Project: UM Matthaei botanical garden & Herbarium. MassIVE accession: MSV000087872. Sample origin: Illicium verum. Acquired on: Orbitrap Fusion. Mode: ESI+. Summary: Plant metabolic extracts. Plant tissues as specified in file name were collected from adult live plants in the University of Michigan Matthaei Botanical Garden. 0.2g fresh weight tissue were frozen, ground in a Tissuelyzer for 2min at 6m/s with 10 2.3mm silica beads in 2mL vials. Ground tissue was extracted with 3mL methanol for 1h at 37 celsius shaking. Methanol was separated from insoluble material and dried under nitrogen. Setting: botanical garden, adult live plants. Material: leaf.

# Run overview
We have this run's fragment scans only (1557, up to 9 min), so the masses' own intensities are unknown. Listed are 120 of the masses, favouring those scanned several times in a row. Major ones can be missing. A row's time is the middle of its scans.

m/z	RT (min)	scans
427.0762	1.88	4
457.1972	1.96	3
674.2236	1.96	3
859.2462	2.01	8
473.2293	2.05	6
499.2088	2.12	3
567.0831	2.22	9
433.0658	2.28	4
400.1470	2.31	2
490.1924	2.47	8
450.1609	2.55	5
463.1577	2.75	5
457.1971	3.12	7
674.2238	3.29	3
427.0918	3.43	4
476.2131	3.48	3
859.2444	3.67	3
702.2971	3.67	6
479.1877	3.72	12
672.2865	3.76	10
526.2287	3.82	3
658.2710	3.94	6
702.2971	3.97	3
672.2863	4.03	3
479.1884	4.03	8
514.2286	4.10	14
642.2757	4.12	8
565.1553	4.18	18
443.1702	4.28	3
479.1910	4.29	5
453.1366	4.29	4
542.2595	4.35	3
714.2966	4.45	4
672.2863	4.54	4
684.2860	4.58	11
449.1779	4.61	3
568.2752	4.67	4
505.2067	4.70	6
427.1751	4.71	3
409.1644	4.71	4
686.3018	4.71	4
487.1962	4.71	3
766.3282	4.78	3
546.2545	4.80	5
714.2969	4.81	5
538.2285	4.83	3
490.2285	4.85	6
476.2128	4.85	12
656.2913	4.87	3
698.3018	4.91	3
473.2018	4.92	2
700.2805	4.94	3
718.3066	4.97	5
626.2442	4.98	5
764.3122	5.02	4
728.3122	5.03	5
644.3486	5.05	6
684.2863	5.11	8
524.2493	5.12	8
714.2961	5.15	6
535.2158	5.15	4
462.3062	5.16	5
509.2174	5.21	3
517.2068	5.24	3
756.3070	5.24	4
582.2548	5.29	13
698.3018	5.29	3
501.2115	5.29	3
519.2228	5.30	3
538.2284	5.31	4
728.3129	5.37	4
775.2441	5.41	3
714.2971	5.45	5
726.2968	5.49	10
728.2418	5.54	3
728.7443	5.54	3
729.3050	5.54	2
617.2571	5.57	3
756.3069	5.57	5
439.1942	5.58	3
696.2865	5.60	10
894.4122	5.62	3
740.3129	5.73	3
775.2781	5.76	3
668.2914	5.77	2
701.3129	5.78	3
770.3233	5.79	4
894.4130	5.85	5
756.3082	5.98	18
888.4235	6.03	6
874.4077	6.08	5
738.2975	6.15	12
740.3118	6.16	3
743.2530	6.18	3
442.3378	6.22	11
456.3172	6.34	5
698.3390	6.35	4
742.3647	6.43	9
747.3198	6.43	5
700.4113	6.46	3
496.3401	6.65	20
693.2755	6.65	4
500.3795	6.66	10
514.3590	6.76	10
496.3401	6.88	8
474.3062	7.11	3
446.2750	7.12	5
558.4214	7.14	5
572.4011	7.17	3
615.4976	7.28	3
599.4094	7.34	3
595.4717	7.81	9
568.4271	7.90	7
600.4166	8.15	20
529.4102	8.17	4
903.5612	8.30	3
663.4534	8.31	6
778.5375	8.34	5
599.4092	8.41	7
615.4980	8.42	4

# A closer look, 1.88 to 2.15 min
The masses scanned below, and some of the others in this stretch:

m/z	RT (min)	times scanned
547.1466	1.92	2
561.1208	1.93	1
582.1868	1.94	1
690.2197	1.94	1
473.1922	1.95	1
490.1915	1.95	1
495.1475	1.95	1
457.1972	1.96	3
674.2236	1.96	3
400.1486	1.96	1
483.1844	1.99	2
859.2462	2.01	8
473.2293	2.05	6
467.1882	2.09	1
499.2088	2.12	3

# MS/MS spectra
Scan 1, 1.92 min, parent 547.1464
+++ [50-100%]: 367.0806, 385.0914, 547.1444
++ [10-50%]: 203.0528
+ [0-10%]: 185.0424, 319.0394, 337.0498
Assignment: Ion formula probably C26H27O13+. This ion alone may not settle the call.
Peaks: 367.0806 C20H15O7+ (loss of C6H12O6) | 385.0914 C20H17O8+ (loss of C6H10O5) | 547.1444 precursor

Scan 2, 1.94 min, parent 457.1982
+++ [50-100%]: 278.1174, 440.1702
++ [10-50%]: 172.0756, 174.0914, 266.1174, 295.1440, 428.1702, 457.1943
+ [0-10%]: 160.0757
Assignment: Ion C24H29N2O7+, likely [M+H]+ of C24H28N2O7; structure open.
Peaks: 160.0757 C10H10NO+ | 172.0756 C11H10NO+ | 174.0914 C11H12NO+ | 266.1174 C17H16NO2+ (loss of C7H13NO5) | 278.1174 C18H16NO2+ (loss of C6H13NO5) | 295.1440 C18H19N2O2+ (loss of C6H10O5) | 428.1702 C23H26NO7+ (loss of CH3N) | 440.1702 C24H26NO7+ (loss of NH3) | 457.1943 precursor
Chance of each structure for C24H28N2O7 [M+H]+: COc1ccc2[nH]c3c(c2c1)CCNC3c1ccc(OC2OC(CO)C(O)C(O)C2O)cc1 (in silico) 0.19 | something else 0.81

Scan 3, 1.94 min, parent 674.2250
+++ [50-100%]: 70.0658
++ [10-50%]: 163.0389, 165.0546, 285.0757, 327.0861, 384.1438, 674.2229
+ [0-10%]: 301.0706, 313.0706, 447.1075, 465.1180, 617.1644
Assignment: Ion formula probably C29H40NO17+. This scan alone may not settle the call.
Peaks: 163.0389 C9H7O3+ | 165.0546 C9H9O3+ | 285.0757 C16H13O5+ | 301.0706 C16H13O6+ | 313.0706 C17H13O6+ | 327.0861 C18H15O6+ | 384.1438 C21H22NO6+ | 674.2229 precursor

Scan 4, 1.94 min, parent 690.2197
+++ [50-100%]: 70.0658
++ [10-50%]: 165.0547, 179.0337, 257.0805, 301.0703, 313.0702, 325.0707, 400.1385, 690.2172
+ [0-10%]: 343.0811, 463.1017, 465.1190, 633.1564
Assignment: Candidate ion formulas, none certain: C36H36NO13+ 0.13. Fragments with one fitting formula: 70.0658 C4H8N+.

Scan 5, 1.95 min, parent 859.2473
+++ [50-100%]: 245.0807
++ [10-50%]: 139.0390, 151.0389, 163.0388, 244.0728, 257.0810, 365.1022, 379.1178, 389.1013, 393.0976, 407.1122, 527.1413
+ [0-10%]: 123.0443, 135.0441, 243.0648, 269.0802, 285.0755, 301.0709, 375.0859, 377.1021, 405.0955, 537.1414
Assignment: Ion formula probably C44H43O18+.
Peaks: 123.0443 C7H7O2+ | 135.0441 C8H7O2+ | 139.0390 C7H7O3+ | 151.0389 C8H7O3+ | 163.0388 C9H7O3+ | 243.0648 C14H11O4+ | 244.0728 C14H12O4+• | 245.0807 C14H13O4+ | 257.0810 C15H13O4+ | 269.0802 C16H13O4+ | 285.0755 C16H13O5+ | 301.0709 C16H13O6+ | 365.1022 C21H17O6+ | 375.0859 C22H15O6+ | 377.1021 C22H17O6+ | 379.1178 C22H19O6+ | 389.1013 C23H17O6+ | 393.0976 C22H17O7+ | 405.0955 C23H17O7+ | 407.1122 C23H19O7+ | 527.1413 C23H27O14+ | 537.1414 C28H25O11+

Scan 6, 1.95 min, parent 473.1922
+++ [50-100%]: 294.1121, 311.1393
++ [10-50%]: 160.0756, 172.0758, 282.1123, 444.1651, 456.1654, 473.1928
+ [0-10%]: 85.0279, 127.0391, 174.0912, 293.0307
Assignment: Ion formula probably C24H29N2O8+.
Peaks: 85.0279 C4H5O2+ | 127.0391 C6H7O3+ | 160.0756 C10H10NO+ | 172.0758 C11H10NO+ | 174.0912 C11H12NO+ | 282.1123 C17H16NO3+ (loss of C7H13NO5) | 293.0307 C13H9O8+ (loss of C11H20N2) | 294.1121 C18H16NO3+ (loss of C6H13NO5) | 311.1393 C18H19N2O3+ (loss of C6H10O5) | 444.1651 C23H26NO8+ (loss of CH3N) | 456.1654 C24H26NO8+ (loss of NH3) | 473.1928 precursor

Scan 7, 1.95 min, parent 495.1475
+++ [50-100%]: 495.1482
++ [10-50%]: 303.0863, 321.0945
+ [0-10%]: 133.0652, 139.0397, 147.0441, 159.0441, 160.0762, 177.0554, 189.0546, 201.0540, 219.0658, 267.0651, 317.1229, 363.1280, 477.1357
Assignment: Ion C21H28NaO12+, likely [M+Na]+ of C21H28O12; structure open. This ion alone may not settle the call.
Peaks: 133.0652 C9H9O+ | 139.0397 C7H7O3+ | 147.0441 C9H7O2+ | 159.0441 C10H7O2+ | 177.0554 C10H9O3+ | 189.0546 C11H9O3+ | 201.0540 C12H9O3+ | 219.0658 C12H11O4+ | 267.0651 C16H11O4+ | 303.0863 C16H15O6+ | 321.0945 C14H18NaO7+ (loss of C7H10O5) | 477.1357 C21H26NaO11+ (loss of H2O) | 495.1482 precursor

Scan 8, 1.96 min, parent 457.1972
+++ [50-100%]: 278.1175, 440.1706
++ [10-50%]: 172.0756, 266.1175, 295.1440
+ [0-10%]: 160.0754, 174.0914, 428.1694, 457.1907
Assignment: Ion C24H29N2O7+, likely [M+H]+ of C24H28N2O7; structure open.
Peaks: 160.0754 C10H10NO+ | 172.0756 C11H10NO+ | 174.0914 C11H12NO+ | 266.1175 C17H16NO2+ (loss of C7H13NO5) | 278.1175 C18H16NO2+ (loss of C6H13NO5) | 295.1440 C18H19N2O2+ (loss of C6H10O5) | 428.1694 C23H26NO7+ (loss of CH3N) | 440.1706 C24H26NO7+ (loss of NH3)
Chance of each structure for C24H28N2O7 [M+H]+: COc1ccc2[nH]c3c(c2c1)CCNC3c1ccc(OC2OC(CO)C(O)C(O)C2O)cc1 (in silico) 0.19 | something else 0.81

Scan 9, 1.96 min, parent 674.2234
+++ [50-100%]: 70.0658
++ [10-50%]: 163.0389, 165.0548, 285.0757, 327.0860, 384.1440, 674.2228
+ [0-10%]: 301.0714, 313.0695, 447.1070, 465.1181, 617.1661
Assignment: Candidate ion formulas, none certain: C36H36NO12+ 0.13. Fragments with one fitting formula: 70.0658 C4H8N+.

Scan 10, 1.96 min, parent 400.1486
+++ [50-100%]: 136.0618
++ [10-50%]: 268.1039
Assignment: [M+H]+ of C15H21N5O8; a weak lead is Nc1ncnc2c1ncn2C1OC(COC2OC(CO)C(O)C2O)C(O)C1O or something close to it. Class: Purine nucleosides.
Peaks: 136.0618 C5H6N5+ | 268.1039 C10H14N5O4+ (loss of C5H8O4)
Chance of each structure for C15H21N5O8 [M+H]+: Nc1ncnc2c1ncn2C1OC(COC2OC(CO)C(O)C2O)C(O)C1O 0.34 | Nc1ncnc2c1ncn2C1OC(CO)C(OC2OC(CO)C(O)C2O)C1O 0.18 | Nc1ncnc2c1ncn2C1OC(CO)C(O)C1OC1OC(CO)C(O)C1O 0.11 | Nc1ncnc2c1ncn2C1OC(COC2OCC(O)C(O)C2O)C(O)C1O 0.04 | OCC1OC(Nc2ncnc3c2ncn3C2OC(CO)C(O)C2O)C(O)C1O 0.04 | something else 0.29

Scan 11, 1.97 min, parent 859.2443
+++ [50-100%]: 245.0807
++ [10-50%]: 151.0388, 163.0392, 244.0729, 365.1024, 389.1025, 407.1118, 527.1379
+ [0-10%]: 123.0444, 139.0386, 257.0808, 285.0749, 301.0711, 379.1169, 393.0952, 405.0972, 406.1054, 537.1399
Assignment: Ion formula probably C44H43O18+.
Peaks: 123.0444 C7H7O2+ | 139.0386 C7H7O3+ | 151.0388 C8H7O3+ | 163.0392 C9H7O3+ | 244.0729 C14H12O4+• | 245.0807 C14H13O4+ | 257.0808 C15H13O4+ | 285.0749 C16H13O5+ | 301.0711 C16H13O6+ | 365.1024 C21H17O6+ | 379.1169 C22H19O6+ | 389.1025 C23H17O6+ | 393.0952 C22H17O7+ | 405.0972 C23H17O7+ | 407.1118 C23H19O7+ | 527.1379 C23H27O14+ | 537.1399 C28H25O11+

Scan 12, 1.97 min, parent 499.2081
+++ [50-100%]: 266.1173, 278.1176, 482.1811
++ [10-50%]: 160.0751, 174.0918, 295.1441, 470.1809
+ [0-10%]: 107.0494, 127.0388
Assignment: Ion formula probably C26H31N2O8+. This ion alone may not settle the call.
Peaks: 107.0494 C7H7O+ | 127.0388 C6H7O3+ | 160.0751 C10H10NO+ | 174.0918 C11H12NO+ | 266.1173 C17H16NO2+ | 278.1176 C18H16NO2+ | 295.1441 C18H19N2O2+ | 470.1809 C25H28NO8+ (loss of CH3N) | 482.1811 C26H28NO8+ (loss of NH3)

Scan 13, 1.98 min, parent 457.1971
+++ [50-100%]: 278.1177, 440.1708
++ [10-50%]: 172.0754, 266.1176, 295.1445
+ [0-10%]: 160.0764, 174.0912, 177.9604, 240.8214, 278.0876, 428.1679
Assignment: Ion C24H29N2O7+, likely [M+H]+ of C24H28N2O7; structure open.
Peaks: 160.0764 C10H10NO+ | 172.0754 C11H10NO+ | 174.0912 C11H12NO+ | 266.1176 C17H16NO2+ (loss of C7H13NO5) | 278.1177 C18H16NO2+ (loss of C6H13NO5) | 295.1445 C18H19N2O2+ (loss of C6H10O5) | 440.1708 C24H26NO7+ (loss of NH3)
Chance of each structure for C24H28N2O7 [M+H]+: COc1ccc2[nH]c3c(c2c1)CCNC3c1ccc(OC2OC(CO)C(O)C(O)C2O)cc1 (in silico) 0.19 | something else 0.81

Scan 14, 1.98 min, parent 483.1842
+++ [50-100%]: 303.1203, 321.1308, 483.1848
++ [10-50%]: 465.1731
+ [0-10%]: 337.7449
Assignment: Ion C21H32NaO11+, likely [M+Na]+ of C21H32O11; structure open.
Peaks: 303.1203 C15H20NaO5+ (loss of C6H12O6) | 321.1308 C15H22NaO6+ (loss of C6H10O5) | 465.1731 C21H30NaO10+ (loss of H2O) | 483.1848 precursor

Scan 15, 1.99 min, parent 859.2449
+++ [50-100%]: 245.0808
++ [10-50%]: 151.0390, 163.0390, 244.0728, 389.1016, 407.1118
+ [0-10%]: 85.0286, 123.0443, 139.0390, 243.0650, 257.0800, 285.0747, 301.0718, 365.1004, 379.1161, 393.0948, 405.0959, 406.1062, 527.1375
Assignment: Ion formula probably C44H43O18+.
Peaks: 85.0286 C4H5O2+ | 123.0443 C7H7O2+ | 139.0390 C7H7O3+ | 151.0390 C8H7O3+ | 163.0390 C9H7O3+ | 243.0650 C14H11O4+ | 244.0728 C14H12O4+• | 245.0808 C14H13O4+ | 257.0800 C15H13O4+ | 285.0747 C16H13O5+ | 301.0718 C16H13O6+ | 365.1004 C21H17O6+ | 379.1161 C22H19O6+ | 389.1016 C23H17O6+ | 405.0959 C23H17O7+ | 407.1118 C23H19O7+

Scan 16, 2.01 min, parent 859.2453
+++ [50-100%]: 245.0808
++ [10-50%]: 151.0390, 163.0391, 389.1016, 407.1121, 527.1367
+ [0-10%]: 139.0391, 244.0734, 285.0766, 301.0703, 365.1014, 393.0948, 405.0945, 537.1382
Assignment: Ion formula probably C44H43O18+.
Peaks: 139.0391 C7H7O3+ | 151.0390 C8H7O3+ | 163.0391 C9H7O3+ | 245.0808 C14H13O4+ | 285.0766 C16H13O5+ | 301.0703 C16H13O6+ | 365.1014 C21H17O6+ | 389.1016 C23H17O6+ | 393.0948 C22H17O7+ | 407.1121 C23H19O7+ | 527.1367 C30H23O9+ | 537.1382 C28H25O11+

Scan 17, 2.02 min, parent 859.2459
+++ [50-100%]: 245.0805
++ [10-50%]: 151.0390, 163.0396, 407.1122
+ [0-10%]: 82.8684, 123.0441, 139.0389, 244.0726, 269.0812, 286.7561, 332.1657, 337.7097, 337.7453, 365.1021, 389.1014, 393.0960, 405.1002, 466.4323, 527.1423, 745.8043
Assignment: Ion formula probably C44H43O18+.
Peaks: 123.0441 C7H7O2+ | 139.0389 C7H7O3+ | 151.0390 C8H7O3+ | 163.0396 C9H7O3+ | 245.0805 C14H13O4+ | 269.0812 C16H13O4+ | 365.1021 C21H17O6+ | 389.1014 C23H17O6+ | 393.0960 C22H17O7+ | 407.1122 C23H19O7+ | 527.1423 C23H27O14+

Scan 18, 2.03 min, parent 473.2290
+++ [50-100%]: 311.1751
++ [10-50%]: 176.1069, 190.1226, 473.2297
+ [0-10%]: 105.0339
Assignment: Ion formula probably C25H33N2O7+.
Peaks: 105.0339 C7H5O+ | 176.1069 C11H14NO+ | 190.1226 C12H16NO+ | 311.1751 C19H23N2O2+ (loss of C6H10O5) | 473.2297 precursor

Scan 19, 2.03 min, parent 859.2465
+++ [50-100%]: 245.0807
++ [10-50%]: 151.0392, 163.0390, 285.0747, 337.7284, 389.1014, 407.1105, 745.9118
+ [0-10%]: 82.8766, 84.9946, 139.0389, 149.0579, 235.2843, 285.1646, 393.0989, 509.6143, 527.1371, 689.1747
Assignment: Ion formula probably C44H43O18+.
Peaks: 139.0389 C7H7O3+ | 151.0392 C8H7O3+ | 163.0390 C9H7O3+ | 245.0807 C14H13O4+ | 285.0747 C16H13O5+ | 285.1646 C22H21+ | 389.1014 C23H17O6+ | 393.0989 C22H17O7+ | 407.1105 C23H19O7+ | 689.1747 C32H33O17+ (loss of C12H10O)

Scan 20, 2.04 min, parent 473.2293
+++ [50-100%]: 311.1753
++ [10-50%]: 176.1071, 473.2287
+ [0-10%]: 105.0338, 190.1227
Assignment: Ion formula probably C25H33N2O7+.
Peaks: 105.0338 C7H5O+ | 176.1071 C11H14NO+ | 190.1227 C12H16NO+ | 311.1753 C19H23N2O2+ (loss of C6H10O5) | 473.2287 precursor

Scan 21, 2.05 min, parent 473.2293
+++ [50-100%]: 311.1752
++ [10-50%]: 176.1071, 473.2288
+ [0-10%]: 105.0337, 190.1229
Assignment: Ion formula probably C25H33N2O7+.
Peaks: 105.0337 C7H5O+ | 176.1071 C11H14NO+ | 190.1229 C12H16NO+ | 311.1752 C19H23N2O2+ (loss of C6H10O5) | 473.2288 precursor

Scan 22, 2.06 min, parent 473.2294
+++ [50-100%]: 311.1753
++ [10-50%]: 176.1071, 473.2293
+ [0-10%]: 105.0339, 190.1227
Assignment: Ion formula probably C25H33N2O7+.
Peaks: 105.0339 C7H5O+ | 176.1071 C11H14NO+ | 190.1227 C12H16NO+ | 311.1753 C19H23N2O2+ (loss of C6H10O5) | 473.2293 precursor

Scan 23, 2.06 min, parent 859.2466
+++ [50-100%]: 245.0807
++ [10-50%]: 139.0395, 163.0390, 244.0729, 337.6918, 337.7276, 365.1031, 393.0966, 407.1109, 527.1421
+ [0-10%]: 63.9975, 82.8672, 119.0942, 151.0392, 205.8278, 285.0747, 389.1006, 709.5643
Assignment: Ion formula probably C44H43O18+.
Peaks: 139.0395 C7H7O3+ | 151.0392 C8H7O3+ | 163.0390 C9H7O3+ | 244.0729 C14H12O4+• | 245.0807 C14H13O4+ | 285.0747 C16H13O5+ | 365.1031 C21H17O6+ | 389.1006 C23H17O6+ | 393.0966 C22H17O7+ | 407.1109 C23H19O7+ | 527.1421 C23H27O14+

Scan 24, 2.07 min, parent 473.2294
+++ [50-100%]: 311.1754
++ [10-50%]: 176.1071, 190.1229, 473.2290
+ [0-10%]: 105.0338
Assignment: Ion formula probably C25H33N2O7+.
Peaks: 105.0338 C7H5O+ | 176.1071 C11H14NO+ | 190.1229 C12H16NO+ | 311.1754 C19H23N2O2+ (loss of C6H10O5) | 473.2290 precursor

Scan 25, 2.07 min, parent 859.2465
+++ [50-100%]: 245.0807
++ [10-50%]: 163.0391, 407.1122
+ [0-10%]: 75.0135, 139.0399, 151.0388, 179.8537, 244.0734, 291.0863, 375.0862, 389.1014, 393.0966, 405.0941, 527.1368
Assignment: Ion formula probably C44H43O18+.
Peaks: 139.0399 C7H7O3+ | 151.0388 C8H7O3+ | 163.0391 C9H7O3+ | 245.0807 C14H13O4+ | 291.0863 C15H15O6+ | 375.0862 C22H15O6+ | 389.1014 C23H17O6+ | 393.0966 C22H17O7+ | 407.1122 C23H19O7+

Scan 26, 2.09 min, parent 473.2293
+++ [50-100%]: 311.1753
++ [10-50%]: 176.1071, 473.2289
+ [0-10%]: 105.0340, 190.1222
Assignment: Ion formula probably C25H33N2O7+.
Peaks: 105.0340 C7H5O+ | 176.1071 C11H14NO+ | 190.1222 C12H16NO+ | 311.1753 C19H23N2O2+ (loss of C6H10O5) | 473.2289 precursor

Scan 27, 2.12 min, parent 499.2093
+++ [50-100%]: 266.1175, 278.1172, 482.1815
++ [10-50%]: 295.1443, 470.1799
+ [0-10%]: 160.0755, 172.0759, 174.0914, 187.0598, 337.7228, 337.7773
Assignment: Candidate ion formulas, none certain: C26H31N2O8+ 0.25; C21H36N2NaO8S+ 0.17. Mass differences fit NH3 to 482.1815.

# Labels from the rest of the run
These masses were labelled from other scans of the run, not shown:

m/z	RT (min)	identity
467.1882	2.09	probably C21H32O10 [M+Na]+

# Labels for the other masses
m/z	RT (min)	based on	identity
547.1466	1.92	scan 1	tentatively C26H27O13+
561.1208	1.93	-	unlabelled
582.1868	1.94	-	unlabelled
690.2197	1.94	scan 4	unlabelled
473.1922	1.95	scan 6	tentatively C24H29N2O8+
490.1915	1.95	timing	probably [M+NH4]+ of the molecule that gives 495.1475 (C21H28O12)
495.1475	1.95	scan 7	probably C21H28O12 [M+Na]+
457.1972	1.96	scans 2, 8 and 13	probably C24H28N2O7 [M+H]+
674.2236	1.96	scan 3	tentatively C29H40NO17+
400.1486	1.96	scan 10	tentatively Nc1ncnc2c1ncn2C1OC(COC2OC(CO)C(O)C2O)C(O)C1O or an isomer, C15H21N5O8 [M+H]+
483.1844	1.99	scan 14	probably C21H32O11 [M+Na]+
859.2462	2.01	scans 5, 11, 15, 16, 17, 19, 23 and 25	tentatively C44H43O18+
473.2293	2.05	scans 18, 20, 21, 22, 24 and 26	tentatively C25H33N2O7+
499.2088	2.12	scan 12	tentatively C26H31N2O8+

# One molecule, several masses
- At 1.95 min, 2 masses probably come from one molecule, C21H28O12: 495.1475 [M+Na]+ and 490.1915 [M+NH4]+.